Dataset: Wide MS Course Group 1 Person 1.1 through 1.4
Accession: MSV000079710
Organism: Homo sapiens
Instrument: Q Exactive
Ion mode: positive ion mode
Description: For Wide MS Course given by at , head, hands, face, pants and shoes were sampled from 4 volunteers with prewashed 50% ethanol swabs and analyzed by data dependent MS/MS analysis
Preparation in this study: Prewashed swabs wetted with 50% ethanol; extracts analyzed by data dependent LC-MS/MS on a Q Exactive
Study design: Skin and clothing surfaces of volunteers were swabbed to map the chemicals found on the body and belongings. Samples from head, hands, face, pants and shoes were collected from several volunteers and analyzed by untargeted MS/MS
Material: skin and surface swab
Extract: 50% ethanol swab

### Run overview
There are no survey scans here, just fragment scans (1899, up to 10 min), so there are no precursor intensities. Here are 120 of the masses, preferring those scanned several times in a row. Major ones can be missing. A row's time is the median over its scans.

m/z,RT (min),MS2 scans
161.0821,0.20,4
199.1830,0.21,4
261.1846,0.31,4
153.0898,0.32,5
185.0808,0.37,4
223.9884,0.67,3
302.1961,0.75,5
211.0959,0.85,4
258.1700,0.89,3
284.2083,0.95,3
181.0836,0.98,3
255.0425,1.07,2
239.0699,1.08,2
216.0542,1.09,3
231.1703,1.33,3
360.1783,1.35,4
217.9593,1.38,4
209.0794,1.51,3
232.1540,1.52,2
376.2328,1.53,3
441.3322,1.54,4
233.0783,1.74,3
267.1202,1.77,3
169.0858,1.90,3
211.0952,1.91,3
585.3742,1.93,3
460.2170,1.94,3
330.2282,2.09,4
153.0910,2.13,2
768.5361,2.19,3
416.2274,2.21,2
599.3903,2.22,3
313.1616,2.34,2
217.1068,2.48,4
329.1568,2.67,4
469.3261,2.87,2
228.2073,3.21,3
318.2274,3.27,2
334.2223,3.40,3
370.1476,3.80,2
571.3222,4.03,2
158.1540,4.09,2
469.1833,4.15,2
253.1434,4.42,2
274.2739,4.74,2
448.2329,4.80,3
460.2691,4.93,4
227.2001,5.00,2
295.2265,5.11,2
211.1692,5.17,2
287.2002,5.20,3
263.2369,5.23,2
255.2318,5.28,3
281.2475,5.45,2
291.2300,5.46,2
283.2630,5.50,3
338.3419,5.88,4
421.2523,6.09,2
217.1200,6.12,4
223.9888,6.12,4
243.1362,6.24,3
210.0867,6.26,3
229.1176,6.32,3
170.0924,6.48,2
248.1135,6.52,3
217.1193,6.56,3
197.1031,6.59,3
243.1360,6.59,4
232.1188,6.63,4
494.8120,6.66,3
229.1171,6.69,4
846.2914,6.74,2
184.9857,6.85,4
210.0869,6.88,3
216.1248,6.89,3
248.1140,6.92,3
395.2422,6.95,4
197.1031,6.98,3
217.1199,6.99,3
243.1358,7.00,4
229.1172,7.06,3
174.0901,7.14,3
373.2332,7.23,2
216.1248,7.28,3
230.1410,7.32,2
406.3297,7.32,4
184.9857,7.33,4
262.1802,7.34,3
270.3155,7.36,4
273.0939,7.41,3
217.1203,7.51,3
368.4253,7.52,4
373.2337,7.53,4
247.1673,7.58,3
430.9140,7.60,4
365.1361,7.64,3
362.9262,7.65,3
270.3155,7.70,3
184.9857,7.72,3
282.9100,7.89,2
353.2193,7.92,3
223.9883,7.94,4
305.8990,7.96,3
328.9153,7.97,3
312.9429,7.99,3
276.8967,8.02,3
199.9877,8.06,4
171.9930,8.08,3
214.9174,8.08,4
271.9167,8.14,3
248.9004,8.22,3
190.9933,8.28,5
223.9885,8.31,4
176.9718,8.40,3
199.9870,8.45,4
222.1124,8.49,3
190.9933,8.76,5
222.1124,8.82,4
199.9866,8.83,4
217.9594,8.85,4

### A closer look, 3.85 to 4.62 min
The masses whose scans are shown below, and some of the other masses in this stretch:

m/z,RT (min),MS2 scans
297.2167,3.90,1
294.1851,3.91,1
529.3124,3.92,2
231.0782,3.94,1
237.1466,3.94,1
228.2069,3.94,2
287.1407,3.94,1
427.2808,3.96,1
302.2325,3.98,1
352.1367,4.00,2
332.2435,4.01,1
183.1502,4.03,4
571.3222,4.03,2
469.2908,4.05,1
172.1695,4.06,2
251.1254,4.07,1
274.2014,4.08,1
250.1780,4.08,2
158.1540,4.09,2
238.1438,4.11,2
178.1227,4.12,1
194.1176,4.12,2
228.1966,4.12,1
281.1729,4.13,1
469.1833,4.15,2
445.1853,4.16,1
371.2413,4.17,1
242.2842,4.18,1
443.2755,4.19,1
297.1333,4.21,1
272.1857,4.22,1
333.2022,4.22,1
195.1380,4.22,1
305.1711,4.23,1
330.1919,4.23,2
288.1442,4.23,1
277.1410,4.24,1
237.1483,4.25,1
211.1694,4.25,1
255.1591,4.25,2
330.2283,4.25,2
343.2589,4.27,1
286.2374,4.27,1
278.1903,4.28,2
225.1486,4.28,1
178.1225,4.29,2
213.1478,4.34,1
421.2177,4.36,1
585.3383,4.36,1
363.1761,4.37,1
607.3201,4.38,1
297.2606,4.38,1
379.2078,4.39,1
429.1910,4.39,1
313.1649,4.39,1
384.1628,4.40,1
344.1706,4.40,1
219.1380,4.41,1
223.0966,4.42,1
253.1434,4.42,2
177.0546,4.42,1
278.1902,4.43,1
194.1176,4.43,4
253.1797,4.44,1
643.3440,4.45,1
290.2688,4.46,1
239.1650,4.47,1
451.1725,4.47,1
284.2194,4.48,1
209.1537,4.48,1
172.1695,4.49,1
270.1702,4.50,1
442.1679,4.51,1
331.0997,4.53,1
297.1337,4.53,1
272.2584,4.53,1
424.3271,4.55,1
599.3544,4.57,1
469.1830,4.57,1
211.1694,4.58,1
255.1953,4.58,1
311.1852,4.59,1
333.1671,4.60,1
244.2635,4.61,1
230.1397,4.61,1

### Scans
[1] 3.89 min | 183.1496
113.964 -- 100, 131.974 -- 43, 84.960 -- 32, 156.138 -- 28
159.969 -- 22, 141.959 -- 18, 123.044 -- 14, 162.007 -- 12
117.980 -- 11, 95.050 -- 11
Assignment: Ion formula probably C10H19N2O+. This spectrum alone may not be enough to confirm it. Some main peaks are unassigned, so the spectrum may be mixed.

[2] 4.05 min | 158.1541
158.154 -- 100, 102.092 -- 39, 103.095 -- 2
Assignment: C9H20NO+; most likely C9H19NO as [M+H]+. No structure assigned.
Possible structures for C9H19NO [M+H]+ (probability): N-(2-methylpropyl)pentanamide, CCCCC(=O)NCC(C)C 6%; N,N-dibutylformamide, CCCCN(C=O)CCCC 3%; 3-methyl-N-(2-methylpropyl)butanamide, CC(C)CNC(=O)CC(C)C 3%; not listed 88%
Peak formulas, by exact mass: 102.092 C5H12NO+; 158.154 precursor

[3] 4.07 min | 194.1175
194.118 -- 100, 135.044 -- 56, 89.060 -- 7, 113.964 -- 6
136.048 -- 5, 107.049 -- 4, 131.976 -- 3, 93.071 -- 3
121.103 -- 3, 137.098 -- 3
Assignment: Ion formula C11H16NO2+; adduct and structure open.
Peak formulas, by exact mass: 107.049 C7H7O+; 135.044 C8H7O2+; 194.118 precursor

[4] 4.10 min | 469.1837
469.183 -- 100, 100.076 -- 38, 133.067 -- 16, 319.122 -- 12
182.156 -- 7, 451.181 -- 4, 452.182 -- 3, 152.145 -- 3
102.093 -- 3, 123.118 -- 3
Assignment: Ion formula probably C24H30NaO8+. This ion alone may not settle the call.

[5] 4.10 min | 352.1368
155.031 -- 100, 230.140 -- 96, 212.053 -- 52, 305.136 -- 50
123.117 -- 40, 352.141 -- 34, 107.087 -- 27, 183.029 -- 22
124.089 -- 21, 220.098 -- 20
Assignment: Small ions: 123.117 C9H15+. Candidate ion formulas, none certain: C15H23NNaO7+ 0.18.

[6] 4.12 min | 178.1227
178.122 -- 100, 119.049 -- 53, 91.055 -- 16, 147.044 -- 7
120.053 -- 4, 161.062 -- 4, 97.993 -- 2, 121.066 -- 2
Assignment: Ion formula C11H16NO+; adduct and structure open.
Peak formulas, by exact mass: 91.055 C7H7+; 119.049 C8H7O+; 178.122 precursor

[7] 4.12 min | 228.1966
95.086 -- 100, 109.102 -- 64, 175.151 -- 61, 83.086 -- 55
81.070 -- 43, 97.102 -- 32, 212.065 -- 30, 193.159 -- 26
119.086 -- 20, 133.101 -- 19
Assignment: Ion formula C13H26NO2+; adduct and structure open.
Peak formulas, by exact mass: 81.070 C6H9+; 83.086 C6H11+; 95.086 C7H11+; 97.102 C7H13+; 109.102 C8H13+; 119.086 C9H11+; 133.101 C10H13+; 193.159 C13H21O+

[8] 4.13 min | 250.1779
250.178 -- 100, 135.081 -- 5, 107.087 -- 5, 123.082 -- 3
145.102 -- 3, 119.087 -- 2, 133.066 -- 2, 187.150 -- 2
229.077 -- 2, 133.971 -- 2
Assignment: Tentatively 13-aminotridec-8-enoic acid, NCCCCC=CCCCCCCC(=O)O or a related isomer (C13H25NO2, [M+Na]+). This ion alone may not settle the call.
Peak formulas, by exact mass: 107.087 C8H11+; 119.087 C9H11+; 135.081 C9H11O+; 145.102 C11H13+; 250.178 precursor

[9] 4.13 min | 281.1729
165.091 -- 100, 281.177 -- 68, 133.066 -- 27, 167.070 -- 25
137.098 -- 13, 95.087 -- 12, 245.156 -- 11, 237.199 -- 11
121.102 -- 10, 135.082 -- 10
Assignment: No annotation.

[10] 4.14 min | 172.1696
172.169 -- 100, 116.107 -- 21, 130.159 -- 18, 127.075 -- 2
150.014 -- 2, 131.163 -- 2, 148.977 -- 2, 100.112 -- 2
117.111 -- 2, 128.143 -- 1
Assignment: C10H22NO+; most likely C10H21NO as [M+H]+. No structure assigned.
Peak formulas, by exact mass: 100.112 C6H14N+; 116.107 C6H14NO+; 128.143 C8H18N+; 130.159 C8H20N+; 172.169 precursor

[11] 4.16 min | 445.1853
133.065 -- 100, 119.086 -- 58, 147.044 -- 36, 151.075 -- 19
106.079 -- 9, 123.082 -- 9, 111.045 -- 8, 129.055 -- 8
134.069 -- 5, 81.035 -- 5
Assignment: Small ions: 129.055 C6H9O3+, 119.086 C9H11+.

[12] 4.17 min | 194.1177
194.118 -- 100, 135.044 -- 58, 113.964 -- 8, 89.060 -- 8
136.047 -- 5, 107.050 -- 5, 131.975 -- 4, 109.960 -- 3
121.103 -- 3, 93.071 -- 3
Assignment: Ion formula C11H16NO2+; adduct and structure open.
Peak formulas, by exact mass: 107.050 C7H7O+; 135.044 C8H7O2+; 194.118 precursor

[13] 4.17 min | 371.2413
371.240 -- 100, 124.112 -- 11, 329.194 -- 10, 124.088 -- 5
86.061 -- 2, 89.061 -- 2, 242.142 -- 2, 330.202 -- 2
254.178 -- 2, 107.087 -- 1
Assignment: Small ions: 124.112 C8H14N+.

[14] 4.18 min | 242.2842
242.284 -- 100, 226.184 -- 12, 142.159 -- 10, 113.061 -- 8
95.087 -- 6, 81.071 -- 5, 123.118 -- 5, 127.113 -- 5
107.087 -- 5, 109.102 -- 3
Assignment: Ion formula probably C16H36N+. This scan alone may not settle the call.

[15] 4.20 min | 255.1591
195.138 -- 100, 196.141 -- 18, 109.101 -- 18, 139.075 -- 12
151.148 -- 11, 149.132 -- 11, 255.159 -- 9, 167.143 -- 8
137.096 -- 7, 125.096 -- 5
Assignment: Ion formula C14H23O4+; adduct and structure open.
Peak formulas, by exact mass: 109.101 C8H13+; 125.096 C8H13O+; 137.096 C9H13O+; 139.075 C8H11O2+; 149.132 C11H17+; 151.148 C11H19+; 167.143 C11H19O+; 195.138 C12H19O2+; 255.159 precursor

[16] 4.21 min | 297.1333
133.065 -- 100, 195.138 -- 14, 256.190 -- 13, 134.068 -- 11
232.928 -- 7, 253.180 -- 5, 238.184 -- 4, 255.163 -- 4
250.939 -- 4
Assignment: C15H21O6+; most likely C15H20O6 as [M+H]+. No structure assigned. This scan alone may not settle the call.
Peak formulas, by exact mass: 133.065 C9H9O+; 195.138 C12H19O2+

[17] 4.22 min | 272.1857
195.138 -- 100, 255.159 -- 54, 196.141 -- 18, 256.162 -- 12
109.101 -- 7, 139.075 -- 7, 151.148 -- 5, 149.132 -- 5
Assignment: Ion formula C14H26NO4+; adduct and structure open.
Peak formulas, by exact mass: 109.101 C8H13+; 139.075 C8H11O2+; 149.132 C11H17+; 151.148 C11H19+; 195.138 C12H19O2+; 255.159 C14H23O4+

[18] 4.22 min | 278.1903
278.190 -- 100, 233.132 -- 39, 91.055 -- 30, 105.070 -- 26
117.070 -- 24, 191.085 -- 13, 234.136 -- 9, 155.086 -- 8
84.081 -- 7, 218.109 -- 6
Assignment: Ion formula C20H24N+; adduct and structure open.
Peak formulas, by exact mass: 84.081 C5H10N+; 91.055 C7H7+; 105.070 C8H9+; 117.070 C9H9+; 155.086 C12H11+; 191.085 C15H11+; 218.109 C17H14+•; 233.132 C18H17+; 278.190 precursor

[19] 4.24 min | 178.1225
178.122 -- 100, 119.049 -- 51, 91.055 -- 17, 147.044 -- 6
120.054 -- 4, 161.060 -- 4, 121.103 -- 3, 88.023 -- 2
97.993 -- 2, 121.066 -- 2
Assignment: Ion formula C11H16NO+; adduct and structure open.
Peak formulas, by exact mass: 91.055 C7H7+; 119.049 C8H7O+; 121.066 C8H9O+; 178.122 precursor

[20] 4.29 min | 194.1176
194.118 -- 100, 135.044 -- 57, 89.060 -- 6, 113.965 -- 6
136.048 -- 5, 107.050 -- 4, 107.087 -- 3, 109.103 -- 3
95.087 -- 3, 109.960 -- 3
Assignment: Ion formula C11H16NO2+; adduct and structure open.
Peak formulas, by exact mass: 107.050 C7H7O+; 135.044 C8H7O2+; 194.118 precursor

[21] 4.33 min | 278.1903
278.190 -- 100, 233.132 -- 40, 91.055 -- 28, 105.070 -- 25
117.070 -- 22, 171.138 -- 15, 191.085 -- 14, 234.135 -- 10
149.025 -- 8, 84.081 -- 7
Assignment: Ion formula C20H24N+; adduct and structure open. Likely class: Dibenzocycloheptenes.
Peak formulas, by exact mass: 84.081 C5H10N+; 91.055 C7H7+; 105.070 C8H9+; 117.070 C9H9+; 191.085 C15H11+; 233.132 C18H17+; 278.190 precursor

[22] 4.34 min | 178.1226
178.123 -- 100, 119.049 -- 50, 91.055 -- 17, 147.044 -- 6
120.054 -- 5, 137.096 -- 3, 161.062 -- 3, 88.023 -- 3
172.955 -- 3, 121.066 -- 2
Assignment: Ion formula C11H16NO+; adduct and structure open.
Peak formulas, by exact mass: 91.055 C7H7+; 119.049 C8H7O+; 137.096 C9H13O+; 178.123 precursor

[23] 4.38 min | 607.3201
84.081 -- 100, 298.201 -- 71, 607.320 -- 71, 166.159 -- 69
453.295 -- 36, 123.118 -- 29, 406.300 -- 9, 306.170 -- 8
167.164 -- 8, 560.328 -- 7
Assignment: Small ions: 166.159 C11H20N+, 84.081 C5H10N+. Often a marker: 84.081 (lysine or pipecolate immonium); isomers are possible.

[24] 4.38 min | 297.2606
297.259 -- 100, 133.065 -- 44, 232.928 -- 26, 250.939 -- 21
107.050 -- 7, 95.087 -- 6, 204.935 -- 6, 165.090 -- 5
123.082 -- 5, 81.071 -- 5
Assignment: Unknown.

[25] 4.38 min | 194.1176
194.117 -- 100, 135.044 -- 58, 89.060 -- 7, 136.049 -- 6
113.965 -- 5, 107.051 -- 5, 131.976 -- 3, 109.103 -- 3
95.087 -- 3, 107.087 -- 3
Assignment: Ion formula C11H16NO2+; adduct and structure open.
Peak formulas, by exact mass: 135.044 C8H7O2+; 194.117 precursor

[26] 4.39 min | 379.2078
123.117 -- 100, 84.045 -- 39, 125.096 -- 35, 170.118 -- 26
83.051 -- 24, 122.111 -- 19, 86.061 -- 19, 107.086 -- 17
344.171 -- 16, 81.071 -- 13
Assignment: Ion formula probably C16H31N2O8+.
Peak formulas, by exact mass: 84.045 C4H6NO+; 107.086 C8H11+; 123.117 C9H15+; 125.096 C8H13O+; 170.118 C9H16NO2+; 344.171 C16H26NO7+

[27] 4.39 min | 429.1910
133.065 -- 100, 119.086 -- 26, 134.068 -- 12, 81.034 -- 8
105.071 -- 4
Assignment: Ion formula probably C24H29O7+.
Peak formulas, by exact mass: 81.034 C5H5O+; 119.086 C9H11+; 133.065 C9H9O+

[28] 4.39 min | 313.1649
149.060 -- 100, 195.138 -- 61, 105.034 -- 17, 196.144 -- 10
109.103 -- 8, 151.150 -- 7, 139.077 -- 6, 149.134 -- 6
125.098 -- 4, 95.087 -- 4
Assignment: C16H25O6+; most likely C16H24O6 as [M+H]+. No structure assigned.
Peak formulas, by exact mass: 95.087 C7H11+; 105.034 C7H5O+; 149.060 C9H9O2+; 195.138 C12H19O2+

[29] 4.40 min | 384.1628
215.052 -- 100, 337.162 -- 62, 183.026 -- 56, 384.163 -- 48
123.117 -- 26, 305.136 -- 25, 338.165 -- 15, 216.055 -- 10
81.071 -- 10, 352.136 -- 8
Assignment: C16H27NNaO8+; most likely C16H27NO8 as [M+Na]+. No structure assigned.
Peak formulas, by exact mass: 81.071 C6H9+; 123.117 C9H15+; 183.026 C6H8NaO5+; 215.052 C7H12NaO6+; 305.136 C15H22NaO5+; 384.163 precursor

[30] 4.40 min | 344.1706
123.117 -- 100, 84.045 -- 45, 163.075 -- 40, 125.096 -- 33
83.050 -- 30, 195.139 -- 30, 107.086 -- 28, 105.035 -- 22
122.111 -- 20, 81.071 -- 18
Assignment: Candidate ion formulas, none certain: C16H26NO7+ 0.59. If C16H26NO7+: assigned ions: 195.139 C12H19O2+, 163.075 C10H11O2+, 125.096 C8H13O+, 123.117 C9H15+, 107.086 C8H11+, 83.050 C5H7O+, 81.071 C6H9+.

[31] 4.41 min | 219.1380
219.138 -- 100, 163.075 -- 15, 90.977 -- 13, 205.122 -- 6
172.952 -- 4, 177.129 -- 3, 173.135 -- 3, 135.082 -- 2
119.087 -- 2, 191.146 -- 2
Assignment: Ion formula probably C14H19O2+. This scan alone may not settle the call.

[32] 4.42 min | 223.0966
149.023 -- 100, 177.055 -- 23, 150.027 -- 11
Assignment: [M+H]+ of C12H14O4: Diethyl phthalate, CCOC(=O)c1ccccc1C(=O)OCC. Likely class: Benzene and substituted derivatives.
Possible structures for C12H14O4 [M+H]+ (probability): Diethyl phthalate, CCOC(=O)c1ccccc1C(=O)OCC 92%; not listed 8%
Peak formulas, by exact mass: 149.023 C8H5O3+; 177.055 C10H9O3+

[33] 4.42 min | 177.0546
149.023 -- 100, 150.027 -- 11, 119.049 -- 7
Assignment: Ion formula C10H9O3+; adduct and structure open. Possibly formed in the source.
Peak formulas, by exact mass: 119.049 C8H7O+; 149.023 C8H5O3+

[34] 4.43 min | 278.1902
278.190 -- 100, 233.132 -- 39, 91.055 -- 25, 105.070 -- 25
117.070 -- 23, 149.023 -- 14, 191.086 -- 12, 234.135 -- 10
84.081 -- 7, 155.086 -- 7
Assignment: Ion formula C20H24N+; adduct and structure open. Likely class: Dibenzocycloheptenes.
Peak formulas, by exact mass: 84.081 C5H10N+; 91.055 C7H7+; 105.070 C8H9+; 117.070 C9H9+; 155.086 C12H11+; 191.086 C15H11+; 233.132 C18H17+; 278.190 precursor

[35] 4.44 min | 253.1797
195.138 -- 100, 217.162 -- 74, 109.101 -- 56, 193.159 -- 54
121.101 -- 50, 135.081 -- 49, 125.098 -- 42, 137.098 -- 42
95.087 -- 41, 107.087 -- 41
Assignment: Ion formula C15H25O3+; adduct and structure open. This scan alone may not settle the call.

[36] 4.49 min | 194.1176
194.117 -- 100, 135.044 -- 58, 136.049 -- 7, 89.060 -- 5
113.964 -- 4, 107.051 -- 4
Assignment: Ion formula C11H16NO2+; adduct and structure open.
Peak formulas, by exact mass: 135.044 C8H7O2+; 194.117 precursor

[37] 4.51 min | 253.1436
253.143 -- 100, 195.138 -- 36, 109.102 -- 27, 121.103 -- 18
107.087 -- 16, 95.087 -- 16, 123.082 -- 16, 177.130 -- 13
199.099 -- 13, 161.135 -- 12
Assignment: Ion formula probably C14H21O4+.

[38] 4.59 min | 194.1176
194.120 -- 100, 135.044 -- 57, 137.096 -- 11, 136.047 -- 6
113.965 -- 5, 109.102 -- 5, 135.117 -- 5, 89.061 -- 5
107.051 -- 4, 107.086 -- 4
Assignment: Losses from the precursor: C3H9N to 135.044. Small ions: 135.117 C10H15+, 109.102 C8H13+, 107.086 C8H11+. Candidate ion formulas, none certain: C11H16NO2+ 0.48. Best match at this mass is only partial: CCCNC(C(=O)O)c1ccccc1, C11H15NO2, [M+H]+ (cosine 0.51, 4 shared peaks).

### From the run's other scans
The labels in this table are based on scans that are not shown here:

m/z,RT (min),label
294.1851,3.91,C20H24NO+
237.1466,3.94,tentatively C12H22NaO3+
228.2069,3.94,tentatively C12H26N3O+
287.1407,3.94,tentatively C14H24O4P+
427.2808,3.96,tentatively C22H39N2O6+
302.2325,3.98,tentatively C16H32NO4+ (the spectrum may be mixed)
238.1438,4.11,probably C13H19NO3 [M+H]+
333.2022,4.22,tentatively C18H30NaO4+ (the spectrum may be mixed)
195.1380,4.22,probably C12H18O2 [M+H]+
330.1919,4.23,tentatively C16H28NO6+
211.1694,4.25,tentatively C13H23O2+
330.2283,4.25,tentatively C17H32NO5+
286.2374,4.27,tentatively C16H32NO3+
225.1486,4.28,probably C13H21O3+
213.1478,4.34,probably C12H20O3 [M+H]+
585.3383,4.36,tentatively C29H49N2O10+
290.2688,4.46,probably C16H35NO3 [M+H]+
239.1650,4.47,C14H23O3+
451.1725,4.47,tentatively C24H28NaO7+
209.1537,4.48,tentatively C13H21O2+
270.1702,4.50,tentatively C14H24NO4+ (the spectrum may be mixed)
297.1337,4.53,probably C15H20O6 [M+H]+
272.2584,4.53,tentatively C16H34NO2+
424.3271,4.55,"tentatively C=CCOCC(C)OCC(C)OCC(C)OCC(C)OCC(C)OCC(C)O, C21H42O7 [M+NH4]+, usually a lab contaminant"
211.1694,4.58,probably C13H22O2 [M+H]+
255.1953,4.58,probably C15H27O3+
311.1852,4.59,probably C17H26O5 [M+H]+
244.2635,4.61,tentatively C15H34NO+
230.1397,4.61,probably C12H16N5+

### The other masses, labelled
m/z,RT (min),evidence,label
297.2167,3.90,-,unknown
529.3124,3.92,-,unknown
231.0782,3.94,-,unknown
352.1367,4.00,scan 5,unknown
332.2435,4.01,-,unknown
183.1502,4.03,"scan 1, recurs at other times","tentatively C10H19N2O+ (the spectrum may be mixed) (perhaps background, or a peak's tail)"
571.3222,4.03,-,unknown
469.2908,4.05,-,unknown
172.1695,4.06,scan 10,probably C10H21NO [M+H]+
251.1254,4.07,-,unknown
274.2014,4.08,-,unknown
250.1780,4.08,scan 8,"tentatively 13-aminotridec-8-enoic acid or an isomer, C13H25NO2 [M+Na]+"
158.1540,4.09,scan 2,probably C9H19NO [M+H]+
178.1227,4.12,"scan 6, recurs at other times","C11H16NO+ (perhaps background, or a peak's tail)"
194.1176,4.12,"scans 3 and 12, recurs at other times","C11H16NO2+ (perhaps background, or a peak's tail)"
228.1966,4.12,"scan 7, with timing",probably [M+H]+ of the molecule that gives 250.1780 (tentatively 13-aminotridec-8-enoic acid or an isomer)
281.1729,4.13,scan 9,unknown
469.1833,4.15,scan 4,tentatively C24H30NaO8+
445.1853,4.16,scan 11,unknown
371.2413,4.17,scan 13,unknown
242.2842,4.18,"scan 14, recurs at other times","tentatively C16H36N+ (perhaps background, or a peak's tail)"
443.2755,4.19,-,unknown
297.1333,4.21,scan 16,probably C15H20O6 [M+H]+
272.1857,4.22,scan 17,C14H26NO4+
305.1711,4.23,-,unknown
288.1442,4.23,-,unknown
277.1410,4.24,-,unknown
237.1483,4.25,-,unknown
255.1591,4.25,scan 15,C14H23O4+
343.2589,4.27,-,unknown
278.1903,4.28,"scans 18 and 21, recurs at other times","C20H24N+ (perhaps background, or a peak's tail)"
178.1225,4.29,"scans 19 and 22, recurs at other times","C11H16NO+ (perhaps background, or a peak's tail)"
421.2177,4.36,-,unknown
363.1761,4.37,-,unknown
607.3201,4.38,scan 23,unknown
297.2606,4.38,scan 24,unknown
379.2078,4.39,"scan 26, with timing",probably [M+NH4]+ of the molecule that gives 384.1628 (C16H27NO8)
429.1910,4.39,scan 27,tentatively C24H29O7+
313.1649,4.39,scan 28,probably C16H24O6 [M+H]+
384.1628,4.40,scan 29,probably C16H27NO8 [M+Na]+
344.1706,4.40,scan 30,unknown
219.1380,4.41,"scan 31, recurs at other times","tentatively C14H19O2+ (perhaps background, or a peak's tail)"
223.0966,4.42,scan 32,"Diethyl phthalate, C12H14O4 [M+H]+, usually a lab contaminant"
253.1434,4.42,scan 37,tentatively C14H21O4+
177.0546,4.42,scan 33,C10H9O3+
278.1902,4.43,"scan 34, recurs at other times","C20H24N+ (perhaps background, or a peak's tail)"
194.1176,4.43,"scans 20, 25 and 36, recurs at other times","C11H16NO2+ (perhaps background, or a peak's tail)"
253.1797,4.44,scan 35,probably C15H25O3+
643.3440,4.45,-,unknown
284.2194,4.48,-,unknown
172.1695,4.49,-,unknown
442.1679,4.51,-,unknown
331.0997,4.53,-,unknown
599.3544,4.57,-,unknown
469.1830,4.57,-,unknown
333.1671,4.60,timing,probably [M+Na]+ of the molecule that gives 311.1852 (C17H26O5)

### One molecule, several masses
- At 4.08 min, 2 masses probably come from one molecule, tentatively 13-aminotridec-8-enoic acid or an isomer (C13H25NO2): 250.1780 [M+Na]+ and 228.1966 [M+H]+.
- At 4.40 min, 2 masses probably come from one molecule, C16H27NO8: 384.1628 [M+Na]+ and 379.2078 [M+NH4]+.
- At 4.59 min, 2 masses probably come from one molecule, C17H26O5: 311.1852 [M+H]+ and 333.1671 [M+Na]+.